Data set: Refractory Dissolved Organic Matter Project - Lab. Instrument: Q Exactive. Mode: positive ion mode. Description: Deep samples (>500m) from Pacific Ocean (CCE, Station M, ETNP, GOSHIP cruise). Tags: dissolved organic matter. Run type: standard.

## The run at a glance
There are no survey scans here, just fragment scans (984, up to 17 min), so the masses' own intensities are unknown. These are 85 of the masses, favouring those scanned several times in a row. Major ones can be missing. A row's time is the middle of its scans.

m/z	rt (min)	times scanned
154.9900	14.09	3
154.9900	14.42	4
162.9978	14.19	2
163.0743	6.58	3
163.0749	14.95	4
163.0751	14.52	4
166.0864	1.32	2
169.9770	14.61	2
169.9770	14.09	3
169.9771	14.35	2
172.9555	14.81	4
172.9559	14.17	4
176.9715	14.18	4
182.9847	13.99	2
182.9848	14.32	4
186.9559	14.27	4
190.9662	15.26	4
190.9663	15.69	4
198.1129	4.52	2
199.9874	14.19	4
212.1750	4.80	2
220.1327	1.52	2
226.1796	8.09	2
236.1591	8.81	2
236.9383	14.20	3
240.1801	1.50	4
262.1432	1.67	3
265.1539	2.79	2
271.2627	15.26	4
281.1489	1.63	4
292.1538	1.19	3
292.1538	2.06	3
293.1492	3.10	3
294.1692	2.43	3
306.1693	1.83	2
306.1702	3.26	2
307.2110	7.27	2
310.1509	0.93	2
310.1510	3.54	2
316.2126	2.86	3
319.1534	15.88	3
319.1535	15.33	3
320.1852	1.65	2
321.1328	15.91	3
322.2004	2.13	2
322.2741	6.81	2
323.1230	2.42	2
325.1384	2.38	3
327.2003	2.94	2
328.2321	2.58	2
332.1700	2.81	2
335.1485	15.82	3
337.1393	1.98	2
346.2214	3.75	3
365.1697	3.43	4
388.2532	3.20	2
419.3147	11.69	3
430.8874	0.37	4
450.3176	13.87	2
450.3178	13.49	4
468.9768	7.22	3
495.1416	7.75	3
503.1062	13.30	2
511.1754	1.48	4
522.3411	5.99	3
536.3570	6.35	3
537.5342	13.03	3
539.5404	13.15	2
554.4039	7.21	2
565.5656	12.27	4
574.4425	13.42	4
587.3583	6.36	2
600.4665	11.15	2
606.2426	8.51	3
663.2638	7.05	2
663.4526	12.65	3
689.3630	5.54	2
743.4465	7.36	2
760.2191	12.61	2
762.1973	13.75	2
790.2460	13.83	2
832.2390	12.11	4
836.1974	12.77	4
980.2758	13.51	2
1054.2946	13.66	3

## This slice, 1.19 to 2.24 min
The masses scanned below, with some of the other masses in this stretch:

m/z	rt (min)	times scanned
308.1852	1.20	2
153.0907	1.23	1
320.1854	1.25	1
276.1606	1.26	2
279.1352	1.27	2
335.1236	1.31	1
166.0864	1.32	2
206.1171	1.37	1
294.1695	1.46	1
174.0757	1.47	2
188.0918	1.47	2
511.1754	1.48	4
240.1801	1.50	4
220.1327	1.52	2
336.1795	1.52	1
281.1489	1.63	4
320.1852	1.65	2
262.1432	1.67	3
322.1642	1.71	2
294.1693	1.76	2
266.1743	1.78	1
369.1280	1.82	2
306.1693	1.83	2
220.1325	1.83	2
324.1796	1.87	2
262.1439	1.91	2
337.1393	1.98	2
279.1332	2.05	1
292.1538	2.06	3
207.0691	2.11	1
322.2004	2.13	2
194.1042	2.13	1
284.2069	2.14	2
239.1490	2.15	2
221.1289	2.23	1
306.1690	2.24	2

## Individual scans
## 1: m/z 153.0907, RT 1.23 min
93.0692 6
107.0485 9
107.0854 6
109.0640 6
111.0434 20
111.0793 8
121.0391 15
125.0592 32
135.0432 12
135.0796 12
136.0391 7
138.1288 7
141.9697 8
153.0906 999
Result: Ion C9H13O2+, likely [M+H]+ of C9H12O2; structure open.
Peak assignments:
- 93.0692 C7H9+ (loss of C2H4O2)
- 107.0485 C7H7O+ (loss of C2H6O)
- 107.0854 C8H11+ (loss of CH2O2)
- 109.0640 C7H9O+ (loss of C2H4O)
- 111.0434 C6H7O2+ (loss of C3H6)
- 111.0793 C7H11O+ (loss of C2H2O)
- 125.0592 C7H9O2+ (loss of C2H4)
- 135.0796 C9H11O+ (loss of H2O)
- 153.0906 precursor

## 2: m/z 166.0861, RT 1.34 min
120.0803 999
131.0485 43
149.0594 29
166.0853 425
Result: The ion is C9H12NO2+. Class: Carboxylic acids and derivatives.
Peak assignments:
- 120.0803 C8H10N+ (loss of CH2O2)
- 131.0485 C9H7O+ (loss of H2O + NH3)
- 166.0853 precursor

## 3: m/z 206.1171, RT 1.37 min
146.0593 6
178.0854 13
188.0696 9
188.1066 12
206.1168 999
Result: Ion C12H16NO2+, likely [M+H]+ of C12H15NO2; structure open.
Peak assignments:
- 146.0593 C9H8NO+ (loss of C3H8O)
- 178.0854 C10H12NO2+ (loss of C2H4)
- 188.1066 C12H14NO+ (loss of H2O)
- 206.1168 precursor

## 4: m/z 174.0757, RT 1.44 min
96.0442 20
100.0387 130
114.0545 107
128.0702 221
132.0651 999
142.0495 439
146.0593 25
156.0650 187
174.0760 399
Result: Ion C7H12NO4+, likely [M+H]+ of C7H11NO4; structure open.
Peak assignments:
- 100.0387 C4H6NO2+ (loss of C3H6O2)
- 114.0545 C5H8NO2+ (loss of C2H4O2)
- 128.0702 C6H10NO2+ (loss of CH2O2)
- 132.0651 C5H10NO3+ (loss of C2H2O)
- 142.0495 C6H8NO3+ (loss of CH4O)
- 156.0650 C7H10NO3+ (loss of H2O)
- 174.0760 precursor

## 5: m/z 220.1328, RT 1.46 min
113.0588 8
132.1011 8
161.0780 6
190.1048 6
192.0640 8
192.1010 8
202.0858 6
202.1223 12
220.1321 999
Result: The ion is C13H18NO2+.
Peak assignments:
- 113.0588 C6H9O2+
- 132.1011 C6H14NO2+ (loss of C7H4)
- 192.1010 C11H14NO2+ (loss of C2H4)
- 202.1223 C13H16NO+ (loss of H2O)
- 220.1321 precursor

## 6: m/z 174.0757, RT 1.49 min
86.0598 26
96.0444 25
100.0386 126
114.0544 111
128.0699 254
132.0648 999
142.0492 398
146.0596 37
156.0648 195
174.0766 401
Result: Ion C7H12NO4+, likely [M+H]+ of C7H11NO4; structure open.
Peak assignments:
- 100.0386 C4H6NO2+ (loss of C3H6O2)
- 114.0544 C5H8NO2+ (loss of C2H4O2)
- 128.0699 C6H10NO2+ (loss of CH2O2)
- 132.0648 C5H10NO3+ (loss of C2H2O)
- 142.0492 C6H8NO3+ (loss of CH4O)
- 156.0648 C7H10NO3+ (loss of H2O)
- 174.0766 precursor

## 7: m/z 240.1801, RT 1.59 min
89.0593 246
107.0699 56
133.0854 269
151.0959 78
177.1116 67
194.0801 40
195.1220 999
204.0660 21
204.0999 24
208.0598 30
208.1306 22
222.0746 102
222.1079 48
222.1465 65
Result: Ion C10H26NO5+, likely [M+NH4]+ of C10H22O5; structure open. Class: Organooxygen compounds.
Structure candidates for C10H22O5 [M+NH4]+, most likely first:
- 0.43 3,6,9,12-Tetraoxatetradecan-1-ol, CCOCCOCCOCCOCCO
- 0.57 not listed
Peak assignments:
- 89.0593 C4H9O2+
- 107.0699 C4H11O3+
- 151.0959 C6H15O4+ (loss of C4H11NO)
- 177.1116 C8H17O4+
- 195.1220 C8H19O5+ (loss of C2H7N)

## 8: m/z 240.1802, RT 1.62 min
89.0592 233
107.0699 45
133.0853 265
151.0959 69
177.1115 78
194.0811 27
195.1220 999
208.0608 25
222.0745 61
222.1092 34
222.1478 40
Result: Ion C10H26NO5+, likely [M+NH4]+ of C10H22O5; structure open. Class: Organooxygen compounds.
Structure candidates for C10H22O5 [M+NH4]+, most likely first:
- 0.43 3,6,9,12-Tetraoxatetradecan-1-ol, CCOCCOCCOCCOCCO
- 0.57 not listed
Peak assignments:
- 89.0592 C4H9O2+
- 107.0699 C4H11O3+
- 151.0959 C6H15O4+ (loss of C4H11NO)
- 177.1115 C8H17O4+
- 195.1220 C8H19O5+ (loss of C2H7N)

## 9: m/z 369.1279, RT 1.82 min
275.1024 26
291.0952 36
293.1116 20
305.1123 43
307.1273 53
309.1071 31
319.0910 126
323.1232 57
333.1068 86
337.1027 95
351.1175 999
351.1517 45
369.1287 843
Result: Ion C16H21N2O8+, likely [M+H]+ of C16H20N2O8; structure open. Class: Carboxylic acids and derivatives.
Peak assignments:
- 305.1123 C15H17N2O5+ (loss of CH2O2 + H2O)
- 307.1273 C15H19N2O5+ (loss of CH2O3)
- 319.0910 C15H15N2O6+
- 323.1232 C15H19N2O6+ (loss of CH2O2)
- 333.1068 C16H17N2O6+ (loss of 2 H2O)
- 337.1027 C15H17N2O7+ (loss of CH4O)
- 351.1175 C16H19N2O7+ (loss of H2O)
- 369.1287 precursor

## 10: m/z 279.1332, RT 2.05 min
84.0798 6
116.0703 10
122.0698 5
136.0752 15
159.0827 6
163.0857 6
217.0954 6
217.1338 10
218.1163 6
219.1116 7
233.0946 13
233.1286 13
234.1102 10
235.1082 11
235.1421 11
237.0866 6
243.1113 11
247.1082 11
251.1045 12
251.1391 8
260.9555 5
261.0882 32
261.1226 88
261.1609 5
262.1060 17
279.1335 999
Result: The ion is C14H19N2O4+.
Peak assignments:
- 84.0798 C5H10N+
- 116.0703 C5H10NO2+
- 136.0752 C8H10NO+
- 163.0857 C9H11N2O+
- 217.0954 C12H13N2O2+ (loss of C2H6O2)
- 218.1163 C13H16NO2+ (loss of CH3NO2)
- 219.1116 C12H15N2O2+ (loss of C2H4O2)
- 235.1421 C13H19N2O2+ (loss of CO2)
- 237.0866 C11H13N2O4+ (loss of C3H6)
- 243.1113 C14H15N2O2+ (loss of 2 H2O)
- 261.1226 C14H17N2O3+ (loss of H2O)
- 262.1060 C14H16NO4+ (loss of NH3)
- 279.1335 precursor

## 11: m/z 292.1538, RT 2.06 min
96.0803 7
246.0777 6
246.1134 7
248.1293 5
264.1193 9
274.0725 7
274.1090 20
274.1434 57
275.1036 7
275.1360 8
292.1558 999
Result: Mass differences fit H2O to 274.1434. Fragments with one fitting formula: 96.0803 C6H10N+.

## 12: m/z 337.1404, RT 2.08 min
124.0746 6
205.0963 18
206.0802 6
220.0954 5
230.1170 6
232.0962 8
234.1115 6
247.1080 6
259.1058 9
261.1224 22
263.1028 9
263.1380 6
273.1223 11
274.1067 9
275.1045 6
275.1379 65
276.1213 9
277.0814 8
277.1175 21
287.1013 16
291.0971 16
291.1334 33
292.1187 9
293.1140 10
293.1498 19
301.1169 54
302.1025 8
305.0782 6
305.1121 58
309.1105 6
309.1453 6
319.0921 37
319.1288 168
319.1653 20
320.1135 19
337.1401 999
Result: Mass differences fit NH3 to 320.1135, H2O to 319.1288, CO2 to 293.1498, CH2O2 to 291.1334.

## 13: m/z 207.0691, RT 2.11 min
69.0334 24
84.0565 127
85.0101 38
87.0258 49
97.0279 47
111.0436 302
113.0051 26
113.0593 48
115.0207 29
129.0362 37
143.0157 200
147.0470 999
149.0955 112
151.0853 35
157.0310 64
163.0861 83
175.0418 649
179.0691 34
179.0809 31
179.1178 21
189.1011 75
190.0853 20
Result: Mass differences fit CH4O to 175.0418, C2H4O2 to 147.0470.

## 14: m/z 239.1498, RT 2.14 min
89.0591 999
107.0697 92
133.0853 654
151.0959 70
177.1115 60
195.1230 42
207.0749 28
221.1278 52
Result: Fragments with one fitting formula: 151.0959 C6H15O4+, 133.0853 C6H13O3+, 107.0697 C4H11O3+, 89.0591 C4H9O2+.

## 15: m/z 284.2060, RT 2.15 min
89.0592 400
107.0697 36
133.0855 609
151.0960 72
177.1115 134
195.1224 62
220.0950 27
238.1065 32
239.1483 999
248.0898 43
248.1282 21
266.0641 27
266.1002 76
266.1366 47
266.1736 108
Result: [M+NH4]+ of C12H26O6; best candidate, uncertain: 3,6,9,12,15-Pentaoxaheptadecan-1-ol, CCOCCOCCOCCOCCOCCO. Class: Organooxygen compounds.
Structure candidates for C12H26O6 [M+NH4]+, most likely first:
- 0.52 3,6,9,12,15-Pentaoxaheptadecan-1-ol, CCOCCOCCOCCOCCOCCO
- 0.48 not listed
Peak assignments:
- 89.0592 C4H9O2+
- 133.0855 C6H13O3+
- 151.0960 C6H15O4+
- 195.1224 C8H19O5+ (loss of C4H11NO)
- 239.1483 C10H23O6+ (loss of C2H7N)

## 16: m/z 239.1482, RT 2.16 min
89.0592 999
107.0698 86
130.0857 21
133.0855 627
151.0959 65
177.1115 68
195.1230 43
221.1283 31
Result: The ion is C10H23O6+. Class: Organooxygen compounds. May be an in-source fragment.
Peak assignments:
- 89.0592 C4H9O2+
- 107.0698 C4H11O3+
- 133.0855 C6H13O3+
- 151.0959 C6H15O4+ (loss of C4H8O2)
- 177.1115 C8H17O4+ (loss of C2H6O2)

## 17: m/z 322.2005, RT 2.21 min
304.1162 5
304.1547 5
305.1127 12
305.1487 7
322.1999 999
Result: Tentative composition C18H28NO4+.

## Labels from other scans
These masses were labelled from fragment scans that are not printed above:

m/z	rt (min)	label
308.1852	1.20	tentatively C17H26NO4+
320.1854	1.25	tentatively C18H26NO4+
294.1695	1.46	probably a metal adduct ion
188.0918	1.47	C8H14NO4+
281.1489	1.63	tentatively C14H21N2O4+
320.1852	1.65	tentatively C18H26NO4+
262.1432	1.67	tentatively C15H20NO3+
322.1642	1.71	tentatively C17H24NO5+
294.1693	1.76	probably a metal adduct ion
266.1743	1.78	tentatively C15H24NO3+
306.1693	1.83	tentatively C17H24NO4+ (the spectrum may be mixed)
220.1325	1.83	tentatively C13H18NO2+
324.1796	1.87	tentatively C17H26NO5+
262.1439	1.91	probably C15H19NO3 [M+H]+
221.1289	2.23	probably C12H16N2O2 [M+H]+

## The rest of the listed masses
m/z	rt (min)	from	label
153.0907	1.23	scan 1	probably C9H12O2 [M+H]+
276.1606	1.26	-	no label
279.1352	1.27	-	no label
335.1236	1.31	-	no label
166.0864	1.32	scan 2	C9H12NO2+
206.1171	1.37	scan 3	probably C12H15NO2 [M+H]+
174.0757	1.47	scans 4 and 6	probably C7H11NO4 [M+H]+
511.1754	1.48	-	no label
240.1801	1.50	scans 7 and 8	probably C10H22O5 [M+NH4]+
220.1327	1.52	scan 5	C13H18NO2+
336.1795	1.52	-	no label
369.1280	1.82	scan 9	probably C16H20N2O8 [M+H]+
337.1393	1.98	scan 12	no label
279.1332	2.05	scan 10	C14H19N2O4+
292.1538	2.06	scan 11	no label
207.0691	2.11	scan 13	no label
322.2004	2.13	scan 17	tentatively C18H28NO4+
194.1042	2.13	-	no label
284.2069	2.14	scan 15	tentatively 3,6,9,12,15-Pentaoxaheptadecan-1-ol, C12H26O6 [M+NH4]+, usually a lab contaminant
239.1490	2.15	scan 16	C10H23O6+, in a PEG-type series, so probably a contaminant
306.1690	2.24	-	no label